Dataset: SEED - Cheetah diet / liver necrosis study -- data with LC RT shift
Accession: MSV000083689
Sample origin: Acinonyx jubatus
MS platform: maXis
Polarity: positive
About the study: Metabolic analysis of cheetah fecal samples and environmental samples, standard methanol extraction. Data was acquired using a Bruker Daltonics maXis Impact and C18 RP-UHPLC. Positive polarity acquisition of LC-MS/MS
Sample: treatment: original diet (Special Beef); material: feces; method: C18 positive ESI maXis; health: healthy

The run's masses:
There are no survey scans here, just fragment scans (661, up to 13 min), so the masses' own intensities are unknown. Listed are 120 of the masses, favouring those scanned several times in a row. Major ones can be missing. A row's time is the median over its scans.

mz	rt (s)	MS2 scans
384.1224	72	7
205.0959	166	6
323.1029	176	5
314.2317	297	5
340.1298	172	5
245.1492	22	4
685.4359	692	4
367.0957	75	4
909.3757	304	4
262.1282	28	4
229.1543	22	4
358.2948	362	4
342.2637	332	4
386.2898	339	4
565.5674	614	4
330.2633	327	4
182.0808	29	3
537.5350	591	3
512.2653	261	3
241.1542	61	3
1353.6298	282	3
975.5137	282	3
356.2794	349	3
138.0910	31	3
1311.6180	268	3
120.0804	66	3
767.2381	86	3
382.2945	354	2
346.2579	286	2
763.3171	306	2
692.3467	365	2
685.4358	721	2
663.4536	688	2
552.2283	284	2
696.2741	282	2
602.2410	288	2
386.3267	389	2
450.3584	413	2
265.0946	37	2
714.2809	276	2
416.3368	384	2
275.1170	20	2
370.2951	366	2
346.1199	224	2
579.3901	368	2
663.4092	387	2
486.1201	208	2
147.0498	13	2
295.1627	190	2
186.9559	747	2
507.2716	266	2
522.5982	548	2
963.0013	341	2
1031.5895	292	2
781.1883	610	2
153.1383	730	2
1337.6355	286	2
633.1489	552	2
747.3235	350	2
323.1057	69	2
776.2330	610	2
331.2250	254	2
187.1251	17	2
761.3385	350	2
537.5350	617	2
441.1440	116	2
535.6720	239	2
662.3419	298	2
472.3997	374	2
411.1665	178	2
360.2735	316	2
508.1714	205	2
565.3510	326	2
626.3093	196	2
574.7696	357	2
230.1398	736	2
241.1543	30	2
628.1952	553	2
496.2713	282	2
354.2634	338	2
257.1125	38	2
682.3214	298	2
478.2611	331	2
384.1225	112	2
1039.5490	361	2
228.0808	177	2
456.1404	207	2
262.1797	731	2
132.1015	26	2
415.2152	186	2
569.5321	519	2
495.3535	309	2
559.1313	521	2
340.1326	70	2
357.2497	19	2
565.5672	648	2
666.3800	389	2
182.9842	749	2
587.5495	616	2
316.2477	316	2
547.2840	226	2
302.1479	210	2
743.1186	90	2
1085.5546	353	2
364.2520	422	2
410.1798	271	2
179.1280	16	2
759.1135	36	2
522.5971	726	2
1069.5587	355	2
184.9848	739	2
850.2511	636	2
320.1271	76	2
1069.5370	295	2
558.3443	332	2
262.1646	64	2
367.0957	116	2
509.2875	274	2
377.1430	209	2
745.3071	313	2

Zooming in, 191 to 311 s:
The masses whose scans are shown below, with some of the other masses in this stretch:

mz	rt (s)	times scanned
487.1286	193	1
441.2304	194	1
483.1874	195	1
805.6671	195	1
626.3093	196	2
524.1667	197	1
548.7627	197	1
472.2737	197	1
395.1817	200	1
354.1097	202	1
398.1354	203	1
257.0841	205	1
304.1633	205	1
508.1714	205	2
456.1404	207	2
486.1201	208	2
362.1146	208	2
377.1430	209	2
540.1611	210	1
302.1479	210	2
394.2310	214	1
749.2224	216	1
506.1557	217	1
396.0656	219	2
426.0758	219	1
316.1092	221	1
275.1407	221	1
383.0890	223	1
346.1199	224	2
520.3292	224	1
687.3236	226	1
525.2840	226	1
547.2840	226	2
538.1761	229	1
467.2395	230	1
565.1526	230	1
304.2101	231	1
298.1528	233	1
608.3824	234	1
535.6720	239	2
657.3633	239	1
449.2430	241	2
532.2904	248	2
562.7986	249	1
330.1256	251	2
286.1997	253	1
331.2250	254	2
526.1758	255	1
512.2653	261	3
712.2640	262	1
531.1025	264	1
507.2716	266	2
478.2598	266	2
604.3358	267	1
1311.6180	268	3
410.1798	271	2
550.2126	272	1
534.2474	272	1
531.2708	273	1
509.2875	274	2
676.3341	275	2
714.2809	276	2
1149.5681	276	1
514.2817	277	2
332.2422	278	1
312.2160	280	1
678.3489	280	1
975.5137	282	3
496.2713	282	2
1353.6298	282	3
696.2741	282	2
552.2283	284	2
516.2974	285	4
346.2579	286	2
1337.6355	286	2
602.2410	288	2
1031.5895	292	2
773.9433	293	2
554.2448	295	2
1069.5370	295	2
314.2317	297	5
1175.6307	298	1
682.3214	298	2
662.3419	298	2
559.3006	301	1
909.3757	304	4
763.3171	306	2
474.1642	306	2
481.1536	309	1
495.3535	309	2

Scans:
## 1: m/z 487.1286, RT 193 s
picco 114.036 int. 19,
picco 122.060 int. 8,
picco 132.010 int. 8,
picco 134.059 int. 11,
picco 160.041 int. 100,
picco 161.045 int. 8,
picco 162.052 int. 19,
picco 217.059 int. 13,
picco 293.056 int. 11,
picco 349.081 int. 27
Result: Best ion formula, uncertain: C19H27N4O7S2+. (p = 0.69).
Peak assignments:
114.036 C5H8NS+
122.060 C7H8NO+
132.010 C4H6NO2S+
134.059 C8H8NO+
160.041 C6H10NO2S+

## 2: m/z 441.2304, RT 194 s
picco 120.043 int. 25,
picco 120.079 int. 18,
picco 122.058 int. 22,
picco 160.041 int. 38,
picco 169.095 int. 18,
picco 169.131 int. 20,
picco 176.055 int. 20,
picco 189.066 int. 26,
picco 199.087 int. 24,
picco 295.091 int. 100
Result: Best ion formula, uncertain: C18H34N4NaO7+. Another ion of the same compound would help confirm this. (p = 0.62).
Peak assignments:
176.055 C6H10NO5+
199.087 C12H11N2O+
295.091 C11H16N2NaO6+

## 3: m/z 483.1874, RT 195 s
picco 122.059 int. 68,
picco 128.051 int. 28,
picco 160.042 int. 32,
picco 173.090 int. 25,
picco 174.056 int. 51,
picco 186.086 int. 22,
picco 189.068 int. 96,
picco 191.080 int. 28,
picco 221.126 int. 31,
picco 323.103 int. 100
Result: Unknown.

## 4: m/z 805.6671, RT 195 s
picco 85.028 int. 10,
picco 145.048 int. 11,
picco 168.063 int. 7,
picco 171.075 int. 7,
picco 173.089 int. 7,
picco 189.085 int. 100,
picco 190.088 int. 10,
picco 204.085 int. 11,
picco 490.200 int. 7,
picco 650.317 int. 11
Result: By mass alone: 85.028 C4H5O2+.

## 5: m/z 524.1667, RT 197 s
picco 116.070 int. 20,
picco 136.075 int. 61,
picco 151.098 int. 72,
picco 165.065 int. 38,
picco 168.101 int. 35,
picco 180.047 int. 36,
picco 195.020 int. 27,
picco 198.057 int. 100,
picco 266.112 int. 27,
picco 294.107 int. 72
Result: Best ion formula, uncertain: C23H30N3O9S+. (p = 0.65).
Peak assignments:
116.070 C5H10NO2+
136.075 C8H10NO+
165.065 C8H9N2O2+
168.101 C9H14NO2+
180.047 C9H10NOS+
198.057 C9H12NO2S+
266.112 C12H16N3O4+

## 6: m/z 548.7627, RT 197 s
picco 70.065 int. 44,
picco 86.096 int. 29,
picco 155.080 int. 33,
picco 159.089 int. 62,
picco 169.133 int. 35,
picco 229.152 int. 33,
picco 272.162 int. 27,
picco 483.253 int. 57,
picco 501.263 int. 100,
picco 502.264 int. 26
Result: By mass alone: 86.096 C5H12N+, 70.065 C4H8N+.

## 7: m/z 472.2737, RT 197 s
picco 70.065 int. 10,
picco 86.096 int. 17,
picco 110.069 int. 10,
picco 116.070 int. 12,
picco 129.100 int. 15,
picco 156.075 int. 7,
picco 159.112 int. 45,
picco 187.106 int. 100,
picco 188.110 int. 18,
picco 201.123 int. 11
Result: Best ion formula, uncertain: C21H38N5O7+. (p = 0.53).
Peak assignments:
70.065 C4H8N+
86.096 C5H12N+
116.070 C5H10NO2+
156.075 C6H10N3O2+
159.112 C7H15N2O2+
187.106 C8H15N2O3+
201.123 C9H17N2O3+

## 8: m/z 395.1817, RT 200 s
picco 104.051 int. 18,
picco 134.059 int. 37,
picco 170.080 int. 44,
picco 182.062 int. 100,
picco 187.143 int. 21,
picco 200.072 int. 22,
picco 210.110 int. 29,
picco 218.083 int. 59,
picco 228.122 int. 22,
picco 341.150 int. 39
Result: Neutral losses: 3 H2O to 341.150.

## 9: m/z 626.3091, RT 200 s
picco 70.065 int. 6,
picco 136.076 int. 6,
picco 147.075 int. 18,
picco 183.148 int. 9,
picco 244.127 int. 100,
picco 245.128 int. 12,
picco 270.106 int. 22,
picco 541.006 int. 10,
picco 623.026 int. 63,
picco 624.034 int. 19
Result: Best ion formula, uncertain: C27H44N7O10+. (p = 0.69).
Peak assignments:
70.065 C4H8N+
136.076 C8H10NO+
147.075 C5H11N2O3+
183.148 C10H19N2O+
270.106 C11H16N3O5+

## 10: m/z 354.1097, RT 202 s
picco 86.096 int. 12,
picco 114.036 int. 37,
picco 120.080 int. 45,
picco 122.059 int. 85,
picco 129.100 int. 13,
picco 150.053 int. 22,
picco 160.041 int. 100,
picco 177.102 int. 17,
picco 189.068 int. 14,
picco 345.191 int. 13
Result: Best ion formula, uncertain: C15H20N3O5S+. (p = 0.54).
Peak assignments:
86.096 C5H12N+
114.036 C5H8NS+
120.080 C8H10N+
122.059 C7H8NO+
129.100 C6H13N2O+
150.053 C8H8NO2+
160.041 C6H10NO2S+
177.102 C10H13N2O+

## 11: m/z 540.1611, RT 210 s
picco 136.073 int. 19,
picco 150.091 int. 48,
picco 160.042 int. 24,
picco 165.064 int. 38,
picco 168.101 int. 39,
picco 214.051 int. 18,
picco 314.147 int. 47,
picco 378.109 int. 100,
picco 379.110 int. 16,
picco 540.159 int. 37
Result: Best ion formula, uncertain: C23H30N3O10S+. Another ion of the same compound would help confirm this. (p = 0.56).
Peak assignments:
150.091 C9H12NO+
160.042 C6H10NO2S+
165.064 C8H9N2O2+
168.101 C9H14NO2+
314.147 C17H20N3O3+
378.109 C17H20N3O5S+
540.159 C23H30N3O10S+ (precursor)

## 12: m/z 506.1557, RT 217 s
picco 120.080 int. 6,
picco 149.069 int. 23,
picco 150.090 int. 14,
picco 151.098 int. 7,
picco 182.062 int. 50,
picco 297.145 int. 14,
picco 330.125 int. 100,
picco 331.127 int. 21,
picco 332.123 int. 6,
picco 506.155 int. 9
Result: Likely formula C23H27N3O8S ([M+H]+, ion C23H28N3O8S+). (p = 0.77). Class: Benzimidazoles.
Peak assignments:
120.080 C8H10N+
149.069 C8H9N2O+
150.090 C9H12NO+
182.062 C9H12NOS+
330.125 C17H20N3O2S+
506.155 C23H28N3O8S+ (precursor)

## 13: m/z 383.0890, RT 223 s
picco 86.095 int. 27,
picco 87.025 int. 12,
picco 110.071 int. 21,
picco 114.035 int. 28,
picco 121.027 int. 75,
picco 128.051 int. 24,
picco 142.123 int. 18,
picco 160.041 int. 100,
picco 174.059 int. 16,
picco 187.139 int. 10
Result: Likely formula C16H18N2O7S ([M+H]+, ion C16H19N2O7S+). (p = 0.88). Class: Carboxylic acids and derivatives. This scan alone may not settle the call.
Structure candidates for C16H18N2O7S [M+H]+, most likely first:
0.18 CC1(C)SC(C(NC(=O)C(=O)c2ccc(O)cc2)C(=O)O)NC1C(=O)O (in silico)
0.82 none of these
Peak assignments:
86.095 C5H12N+
87.025 C4H7S+
114.035 C5H8NS+
121.027 C7H5O2+
128.051 C6H10NS+
160.041 C6H10NO2S+

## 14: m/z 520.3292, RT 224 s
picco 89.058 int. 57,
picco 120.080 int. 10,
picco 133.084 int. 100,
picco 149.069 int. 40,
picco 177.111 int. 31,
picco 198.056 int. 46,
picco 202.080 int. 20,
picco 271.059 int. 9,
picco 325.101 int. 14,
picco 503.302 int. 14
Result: The ion is C22H50NO12+. (p = 0.98).
Peak assignments:
89.058 C4H9O2+
133.084 C6H13O3+
177.111 C8H17O4+
503.302 C22H47O12+

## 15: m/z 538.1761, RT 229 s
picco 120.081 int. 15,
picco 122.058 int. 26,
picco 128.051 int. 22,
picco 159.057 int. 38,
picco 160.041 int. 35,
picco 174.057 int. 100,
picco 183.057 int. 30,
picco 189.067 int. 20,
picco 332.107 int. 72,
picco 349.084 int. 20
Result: Likely formula C23H31N5O6S2 ([M+H]+, ion C23H32N5O6S2+). (p = 0.90).
Structure candidates for C23H31N5O6S2 [M+H]+, most likely first:
0.23 CC1(C)SC(CNC(=O)C2N3C(=O)C(NC(=O)C(N)c4ccc(O)cc4)C3SC2(C)C)NC1C(=O)O (in silico)
0.77 none of these
Peak assignments:
120.081 C8H10N+
122.058 C7H8NO+
128.051 C6H10NS+
159.057 C6H11N2OS+
160.041 C6H10NO2S+
174.057 C7H12NO2S+
183.057 C8H11N2OS+

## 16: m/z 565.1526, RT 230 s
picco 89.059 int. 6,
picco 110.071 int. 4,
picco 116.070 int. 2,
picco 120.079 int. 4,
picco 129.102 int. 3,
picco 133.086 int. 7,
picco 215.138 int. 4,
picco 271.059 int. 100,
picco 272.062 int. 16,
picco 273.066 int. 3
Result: The ion is C26H29O14+. (p = 1.00).
Structure candidates for C26H28O14 [M+H]+, most likely first:
0.11 Apiin, O=c1cc(-c2ccc(O)cc2)oc2cc(OC3OC(CO)C(O)C(O)C3OC3OCC(O)(CO)C3O)cc(O)c12
0.89 none of these
Peak assignments:
89.059 C4H9O2+
133.086 C6H13O3+
271.059 C15H11O5+

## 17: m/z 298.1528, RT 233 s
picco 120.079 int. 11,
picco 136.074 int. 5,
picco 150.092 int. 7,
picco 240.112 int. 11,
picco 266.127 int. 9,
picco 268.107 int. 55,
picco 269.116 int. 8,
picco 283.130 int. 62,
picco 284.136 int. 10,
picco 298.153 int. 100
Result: [M+H]+ of C17H19N3O2; best candidate, uncertain: COc1ccc2nc(Cc3ncc(C)c(OC)c3C)[nH]c2c1. (p = 0.52).
Structure candidates for C17H19N3O2 [M+H]+, most likely first:
0.52 COc1ccc2nc(Cc3ncc(C)c(OC)c3C)[nH]c2c1
0.16 C=C1C(C)=C(OC)C(C)=CN1c1nc2ccc(OC)cc2[nH]1
0.04 COc1ccc2c(c1)=NC(C)(c1ncc(C)c(OC)c1C)N=2
0.28 none of these
Peak assignments:
120.079 C8H10N+
136.074 C8H10NO+
150.092 C9H12NO+
240.112 C14H14N3O+
266.127 C16H16N3O+
268.107 C15H14N3O2+
298.153 C17H20N3O2+ (precursor)

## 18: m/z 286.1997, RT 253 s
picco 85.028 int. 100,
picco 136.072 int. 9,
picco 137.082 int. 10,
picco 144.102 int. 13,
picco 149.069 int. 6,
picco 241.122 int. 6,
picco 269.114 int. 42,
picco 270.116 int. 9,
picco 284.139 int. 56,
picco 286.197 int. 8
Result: The ion is C15H28NO4+. (p = 0.97). Class: Fatty Acyls.
Peak assignments:
85.028 C4H5O2+
137.082 C5H13O4+
144.102 C7H14NO2+
286.197 C15H28NO4+ (precursor)

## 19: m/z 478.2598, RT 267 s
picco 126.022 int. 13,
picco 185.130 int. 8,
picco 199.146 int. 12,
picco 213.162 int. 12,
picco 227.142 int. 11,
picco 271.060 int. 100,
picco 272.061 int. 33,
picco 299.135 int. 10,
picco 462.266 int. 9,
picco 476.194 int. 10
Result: Best ion formula, uncertain: C26H40NO5S+. (p = 0.87). Class: Steroids and steroid derivatives. This scan alone may not settle the call.
Peak assignments:
126.022 C2H8NO3S+
185.130 C14H17+
199.146 C15H19+
213.162 C16H21+
227.142 C16H19O+
271.060 C12H15O5S+

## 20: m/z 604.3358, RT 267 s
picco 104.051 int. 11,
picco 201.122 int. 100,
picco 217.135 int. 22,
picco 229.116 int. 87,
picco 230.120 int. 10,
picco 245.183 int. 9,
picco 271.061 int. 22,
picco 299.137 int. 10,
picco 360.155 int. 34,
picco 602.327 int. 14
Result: Likely formula C27H49N5O8S ([M+H]+, ion C27H50N5O8S+). (p = 0.95). Class: Carboxylic acids and derivatives.
Peak assignments:
104.051 C4H10NS+
201.122 C9H17N2O3+
217.135 C10H21N2OS+
229.116 C10H17N2O4+

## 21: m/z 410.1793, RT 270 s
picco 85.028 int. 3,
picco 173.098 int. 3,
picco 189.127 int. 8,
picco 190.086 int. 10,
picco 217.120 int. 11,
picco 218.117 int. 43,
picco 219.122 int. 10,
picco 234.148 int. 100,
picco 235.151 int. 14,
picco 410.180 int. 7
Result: Likely formula C20H27NO8 ([M+H]+, ion C20H28NO8+). (p = 0.72).
Peak assignments:
189.127 C13H17O+
190.086 C11H12NO2+
217.120 C14H17O2+
218.117 C13H16NO2+
234.148 C14H20NO2+
410.180 C20H28NO8+ (precursor)

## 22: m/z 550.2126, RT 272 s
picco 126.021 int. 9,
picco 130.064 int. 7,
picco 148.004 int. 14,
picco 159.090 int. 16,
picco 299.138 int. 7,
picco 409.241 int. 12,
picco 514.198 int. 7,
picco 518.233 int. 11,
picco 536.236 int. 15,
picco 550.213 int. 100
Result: Not annotated.

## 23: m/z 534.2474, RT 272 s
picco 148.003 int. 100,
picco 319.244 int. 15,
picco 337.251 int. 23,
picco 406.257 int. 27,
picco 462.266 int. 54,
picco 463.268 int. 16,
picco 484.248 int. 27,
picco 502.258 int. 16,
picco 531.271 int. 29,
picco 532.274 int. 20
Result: Likely formula C26H41NO7S ([M+Na]+, ion C26H41NNaO7S+). (p = 0.86). Class: Steroids and steroid derivatives.
Structure candidates for C26H41NO7S [M+Na]+, most likely first:
0.10 CC(CCC(=O)NCCS(=O)(=O)O)C1CCC2C3C(=O)CC4CC(O)CCC4(C)C3CC(=O)C12C (in silico)
0.90 none of these

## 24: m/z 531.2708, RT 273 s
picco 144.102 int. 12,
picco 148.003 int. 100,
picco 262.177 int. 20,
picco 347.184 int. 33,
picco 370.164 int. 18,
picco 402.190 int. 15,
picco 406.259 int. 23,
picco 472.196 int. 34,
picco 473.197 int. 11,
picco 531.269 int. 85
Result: Likely formula C23H44N2O8S ([M+Na]+, ion C23H44N2NaO8S+). (p = 0.86).
Structure candidates for C23H44N2O8S [M+Na]+, most likely first:
0.20 C[N+](C)(C)CC(CC(=O)[O-])OC(=O)CCCCCCCCCCCCC(=O)NCCS(=O)(=O)O (in silico)
0.80 none of these
Peak assignments:
144.102 C7H14NO2+
370.164 C16H29NNaO5S+
406.259 C20H40NO5S+
472.196 C20H35NNaO8S+
531.269 C23H44N2NaO8S+ (precursor)

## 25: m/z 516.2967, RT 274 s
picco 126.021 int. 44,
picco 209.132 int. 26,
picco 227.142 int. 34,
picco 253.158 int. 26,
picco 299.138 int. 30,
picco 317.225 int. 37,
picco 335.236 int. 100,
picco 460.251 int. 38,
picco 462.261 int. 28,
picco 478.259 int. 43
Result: [M+H]+ of C26H45NO7S; probably Taurocholic acid, CC(CCC(=O)NCCS(=O)(=O)O)C1CCC2C3C(O)CC4CC(O)CCC4(C)C3CC(O)C12C or a near isomer. (p = 0.81).
Structure candidates for C26H45NO7S [M+H]+, most likely first:
0.06 Taurocholic acid, CC(CCC(=O)NCCS(=O)(=O)O)C1CCC2C3C(O)CC4CC(O)CCC4(C)C3CC(O)C12C
0.06 CC(CCC(=O)NCCS(=O)(=O)O)C1CCC2C3(O)CCC4CC(O)CCC4(C)C3CC(O)C12C
0.06 CC(CCC(=O)O)C1CCC2C3C(O)CC4CC(O)CC(S(=O)(=O)CCN)C4(C)C3CC(O)C12C
0.82 none of these
Peak assignments:
126.021 C2H8NO3S+
209.132 C16H17+
227.142 C16H19O+
253.158 C18H21O+

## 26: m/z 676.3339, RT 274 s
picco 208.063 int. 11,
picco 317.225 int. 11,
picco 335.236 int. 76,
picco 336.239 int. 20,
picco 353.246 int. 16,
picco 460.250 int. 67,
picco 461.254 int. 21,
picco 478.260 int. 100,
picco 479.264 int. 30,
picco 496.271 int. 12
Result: Likely formula C32H53NO12S ([M+H]+, ion C32H54NO12S+). (p = 0.83). Class: Steroids and steroid derivatives.
Peak assignments:
208.063 C7H14NO4S+
460.250 C22H38NO9+
496.271 C26H42NO6S+

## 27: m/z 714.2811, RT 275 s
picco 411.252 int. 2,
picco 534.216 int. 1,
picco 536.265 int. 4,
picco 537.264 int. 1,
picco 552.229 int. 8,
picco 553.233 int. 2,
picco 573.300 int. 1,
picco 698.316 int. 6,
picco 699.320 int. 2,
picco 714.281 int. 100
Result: Neutral losses: C6H10O5 to 552.229, C6H12O6 to 534.216.

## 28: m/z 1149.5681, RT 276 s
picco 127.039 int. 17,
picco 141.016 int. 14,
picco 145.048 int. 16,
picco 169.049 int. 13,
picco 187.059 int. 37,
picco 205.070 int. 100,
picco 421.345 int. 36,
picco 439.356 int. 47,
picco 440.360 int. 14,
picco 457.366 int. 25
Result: Tentatively CC(=O)OC1C(OC2OC(C)C(O)C(O)C2O)C(C)(C)CC2C3=CCC4C5(C)CCC(OC6OC(C(=O)O)C(O)C(OC7OC(CO)C(O)C7O)C6OC6OC(CO)C(O)C(O)C6O)C(C)(C)C5CCC4(C)C3(C)CC(O)C21CO or a related isomer (C55H88O25, [M+H]+). (p = 0.51).
Peak assignments:
127.039 C6H7O3+
141.016 C6H5O4+
145.048 C6H9O4+
169.049 C8H9O4+
187.059 C8H11O5+
205.070 C8H13O6+
421.345 C30H45O+
439.356 C30H47O2+
457.366 C30H49O3+

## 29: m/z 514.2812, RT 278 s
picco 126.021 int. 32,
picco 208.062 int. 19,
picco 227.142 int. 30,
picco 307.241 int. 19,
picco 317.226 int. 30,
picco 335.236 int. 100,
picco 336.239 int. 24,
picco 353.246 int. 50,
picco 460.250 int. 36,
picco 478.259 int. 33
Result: [M+H]+ of C26H43NO7S, probably 7-oxo-taurodeoxycholate, CC(CCC(=O)NCCS(=O)(=O)O)C1CCC2C3C(=O)CC4CC(O)CCC4(C)C3CC(O)C12C. (p = 0.70). Class: Steroids and steroid derivatives.
Structure candidates for C26H43NO7S [M+H]+, most likely first:
0.70 7-oxo-taurodeoxycholate, CC(CCC(=O)NCCS(=O)(=O)O)C1CCC2C3C(=O)CC4CC(O)CCC4(C)C3CC(O)C12C
0.30 none of these
Peak assignments:
126.021 C2H8NO3S+
208.062 C7H14NO4S+ (*C(C)CCC(=O)NCCS(=O)(=O)O)
227.142 C16H19O+
460.250 C26H38NO4S+
478.259 C26H40NO5S+

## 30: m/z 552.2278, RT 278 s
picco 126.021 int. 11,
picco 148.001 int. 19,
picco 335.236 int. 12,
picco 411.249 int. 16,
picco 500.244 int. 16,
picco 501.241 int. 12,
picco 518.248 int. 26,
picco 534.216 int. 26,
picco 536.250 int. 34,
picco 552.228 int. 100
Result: Neutral losses: H2O to 534.216.

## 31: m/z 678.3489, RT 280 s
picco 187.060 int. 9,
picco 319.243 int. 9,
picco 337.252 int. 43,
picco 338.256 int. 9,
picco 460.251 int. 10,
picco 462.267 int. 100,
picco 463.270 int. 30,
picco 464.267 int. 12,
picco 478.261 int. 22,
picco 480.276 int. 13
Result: Tentatively CC(CCC(=O)NCCS(=O)(=O)O)C1CCC2C3C(O)CC4CC(OC5OC(CO)C(O)C(O)C5O)CCC4(C)C3CC(O)C12C or a related isomer (C32H55NO12S, [M+H]+). (p = 0.52). Class: Steroids and steroid derivatives.
Structure candidates for C32H55NO12S [M+H]+, most likely first:
0.43 CC(CCC(=O)NCCS(=O)(=O)O)C1CCC2C3C(O)CC4CC(OC5OC(CO)C(O)C(O)C5O)CCC4(C)C3CC(O)C12C
0.57 none of these
Peak assignments:
187.060 C8H11O5+
462.267 C22H40NO9+
464.267 C22H42NO7S+
478.261 C22H40NO10+

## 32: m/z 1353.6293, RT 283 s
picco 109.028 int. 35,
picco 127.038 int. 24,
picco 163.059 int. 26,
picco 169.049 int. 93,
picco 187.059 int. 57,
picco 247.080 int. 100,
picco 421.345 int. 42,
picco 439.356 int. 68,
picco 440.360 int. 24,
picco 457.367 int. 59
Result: Best ion formula, uncertain: C63H101O31+. (p = 0.89).
Peak assignments:
109.028 C6H5O2+
127.038 C6H7O3+
163.059 C6H11O5+
169.049 C8H9O4+
187.059 C8H11O5+
247.080 C10H15O7+
421.345 C30H45O+
439.356 C30H47O2+
457.367 C30H49O3+

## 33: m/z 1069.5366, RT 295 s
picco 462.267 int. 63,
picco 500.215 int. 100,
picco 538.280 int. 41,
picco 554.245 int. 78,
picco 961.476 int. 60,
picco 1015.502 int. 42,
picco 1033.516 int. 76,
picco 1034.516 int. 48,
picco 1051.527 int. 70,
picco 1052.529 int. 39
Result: Best ion formula, uncertain: C52H90KN2O14S2+. Another ion of the same compound would help confirm this. (p = 0.72).
Peak assignments:
1033.516 C52H86KN2O12S2+
1051.527 C52H88KN2O13S2+

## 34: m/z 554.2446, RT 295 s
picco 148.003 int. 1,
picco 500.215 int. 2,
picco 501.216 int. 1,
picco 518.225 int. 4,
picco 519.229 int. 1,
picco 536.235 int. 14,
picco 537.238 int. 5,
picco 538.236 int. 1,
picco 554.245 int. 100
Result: Neutral losses: H2O to 536.235, 2 H2O to 518.225, 3 H2O to 500.215. Tentative formulas, best first: C23H40NO14+, score 0.61. Top candidate: [M+H]+ of C23H39NO14. If C23H40NO14+: peaks explained: 536.235 C23H38NO13+, 518.225 C23H36NO12+, 500.215 C23H34NO11+.

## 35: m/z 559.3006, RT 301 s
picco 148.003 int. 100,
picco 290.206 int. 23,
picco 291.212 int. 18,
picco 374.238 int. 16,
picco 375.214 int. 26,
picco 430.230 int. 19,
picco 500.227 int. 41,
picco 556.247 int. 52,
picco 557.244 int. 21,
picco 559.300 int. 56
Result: Likely formula C25H48N2O8S ([M+Na]+, ion C25H48N2NaO8S+). (p = 0.88).
Structure candidates for C25H48N2O8S [M+Na]+, most likely first:
0.22 C[N+](C)(C)CC(CC(=O)[O-])OC(=O)CCCCCCCCCCCCCCC(=O)NCCS(=O)(=O)O (in silico)
0.78 none of these
Peak assignments:
290.206 C16H29NNaO2+
500.227 C22H39NNaO8S+
559.300 C25H48N2NaO8S+ (precursor)

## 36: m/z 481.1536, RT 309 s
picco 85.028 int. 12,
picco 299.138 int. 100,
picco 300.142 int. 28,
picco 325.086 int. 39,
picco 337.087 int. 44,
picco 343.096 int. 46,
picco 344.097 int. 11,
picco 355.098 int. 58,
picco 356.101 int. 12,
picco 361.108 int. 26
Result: By mass alone: 85.028 C4H5O2+.

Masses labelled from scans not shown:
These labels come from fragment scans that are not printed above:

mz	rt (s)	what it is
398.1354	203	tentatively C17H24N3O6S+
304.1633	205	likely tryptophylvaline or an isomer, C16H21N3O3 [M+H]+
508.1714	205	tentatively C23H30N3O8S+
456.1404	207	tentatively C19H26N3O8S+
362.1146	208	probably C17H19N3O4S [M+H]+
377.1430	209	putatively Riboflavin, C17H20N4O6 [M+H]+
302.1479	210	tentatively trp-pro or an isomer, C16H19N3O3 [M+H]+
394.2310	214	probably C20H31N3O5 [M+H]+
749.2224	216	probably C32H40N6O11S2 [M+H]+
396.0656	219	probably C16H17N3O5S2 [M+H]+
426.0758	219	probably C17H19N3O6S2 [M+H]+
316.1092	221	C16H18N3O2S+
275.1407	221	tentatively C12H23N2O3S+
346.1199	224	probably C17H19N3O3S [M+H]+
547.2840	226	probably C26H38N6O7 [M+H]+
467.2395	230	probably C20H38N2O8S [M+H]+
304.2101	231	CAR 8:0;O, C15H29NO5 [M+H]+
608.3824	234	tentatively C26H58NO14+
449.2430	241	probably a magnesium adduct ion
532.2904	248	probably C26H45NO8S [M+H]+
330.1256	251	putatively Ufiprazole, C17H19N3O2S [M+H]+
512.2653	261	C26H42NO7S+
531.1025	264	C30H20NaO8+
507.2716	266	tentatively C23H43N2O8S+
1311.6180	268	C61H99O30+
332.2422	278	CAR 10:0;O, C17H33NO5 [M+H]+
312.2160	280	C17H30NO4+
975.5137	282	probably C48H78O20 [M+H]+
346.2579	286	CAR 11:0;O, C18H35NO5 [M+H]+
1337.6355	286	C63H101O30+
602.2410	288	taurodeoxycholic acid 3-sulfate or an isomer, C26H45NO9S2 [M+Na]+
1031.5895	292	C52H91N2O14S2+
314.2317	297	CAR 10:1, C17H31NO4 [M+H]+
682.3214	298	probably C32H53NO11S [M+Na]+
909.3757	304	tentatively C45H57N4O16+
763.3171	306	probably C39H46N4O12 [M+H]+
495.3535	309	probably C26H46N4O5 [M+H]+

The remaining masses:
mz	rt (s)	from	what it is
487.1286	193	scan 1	tentatively C19H27N4O7S2+
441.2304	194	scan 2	tentatively C18H34N4NaO7+
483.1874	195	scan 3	not assigned
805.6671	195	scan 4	not assigned
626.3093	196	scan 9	tentatively C27H44N7O10+
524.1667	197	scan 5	tentatively C23H30N3O9S+
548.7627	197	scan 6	not assigned
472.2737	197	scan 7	tentatively C21H38N5O7+
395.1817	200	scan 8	not assigned
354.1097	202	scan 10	tentatively C15H20N3O5S+
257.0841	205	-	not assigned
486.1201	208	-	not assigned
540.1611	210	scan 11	tentatively C23H30N3O10S+
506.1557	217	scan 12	probably C23H27N3O8S [M+H]+
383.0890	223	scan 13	probably C16H18N2O7S [M+H]+
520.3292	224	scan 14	C22H50NO12+
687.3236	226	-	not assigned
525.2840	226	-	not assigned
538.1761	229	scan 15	probably C23H31N5O6S2 [M+H]+
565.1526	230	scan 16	C26H29O14+
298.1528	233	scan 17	tentatively COc1ccc2nc(Cc3ncc(C)c(OC)c3C)[nH]c2c1, C17H19N3O2 [M+H]+
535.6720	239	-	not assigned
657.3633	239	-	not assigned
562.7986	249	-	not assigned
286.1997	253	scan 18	C15H28NO4+
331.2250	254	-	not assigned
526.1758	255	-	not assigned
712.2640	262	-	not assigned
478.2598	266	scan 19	tentatively C26H40NO5S+
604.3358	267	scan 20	probably C27H49N5O8S [M+H]+
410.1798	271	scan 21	probably C20H27NO8 [M+H]+
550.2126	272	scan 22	not assigned
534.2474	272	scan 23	probably C26H41NO7S [M+Na]+
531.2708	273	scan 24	probably C23H44N2O8S [M+Na]+
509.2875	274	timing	probably [M+H]+ of the molecule that gives 531.2708 (C23H44N2O8S)
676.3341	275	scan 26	probably C32H53NO12S [M+H]+
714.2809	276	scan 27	not assigned
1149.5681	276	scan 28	tentatively CC(=O)OC1C(OC2OC(C)C(O)C(O)C2O)C(C)(C)CC2C3=CCC4C5(C)CCC(OC6OC(C(=O)O)C(O)C(OC7OC(CO)C(O)C7O)C6OC6OC(CO)C(O)C(O)C6O)C(C)(C)C5CCC4(C)C3(C)CC(O)C21CO or an isomer, C55H88O25 [M+H]+
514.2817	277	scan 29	likely 7-oxo-taurodeoxycholate, C26H43NO7S [M+H]+
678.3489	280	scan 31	tentatively CC(CCC(=O)NCCS(=O)(=O)O)C1CCC2C3C(O)CC4CC(OC5OC(CO)C(O)C(O)C5O)CCC4(C)C3CC(O)C12C or an isomer, C32H55NO12S [M+H]+
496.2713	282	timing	probably [M+H-H2O]+ of the molecule that gives 514.2817 (likely 7-oxo-taurodeoxycholate)
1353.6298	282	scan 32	tentatively C63H101O31+
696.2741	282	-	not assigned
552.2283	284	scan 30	not assigned
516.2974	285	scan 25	likely Taurocholic acid or an isomer, C26H45NO7S [M+H]+
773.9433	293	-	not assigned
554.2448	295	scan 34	not assigned
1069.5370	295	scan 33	tentatively C52H90KN2O14S2+
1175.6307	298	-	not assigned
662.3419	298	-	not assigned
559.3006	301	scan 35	probably C25H48N2O8S [M+Na]+
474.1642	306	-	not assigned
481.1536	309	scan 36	not assigned

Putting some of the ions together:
- At 273 s, 2 masses probably come from one molecule, C23H44N2O8S: 531.2708 [M+Na]+ and 509.2875 [M+H]+.
- At 277 s, 2 masses probably come from one molecule, likely 7-oxo-taurodeoxycholate (C26H43NO7S): 514.2817 [M+H]+ and 496.2713 [M+H-H2O]+.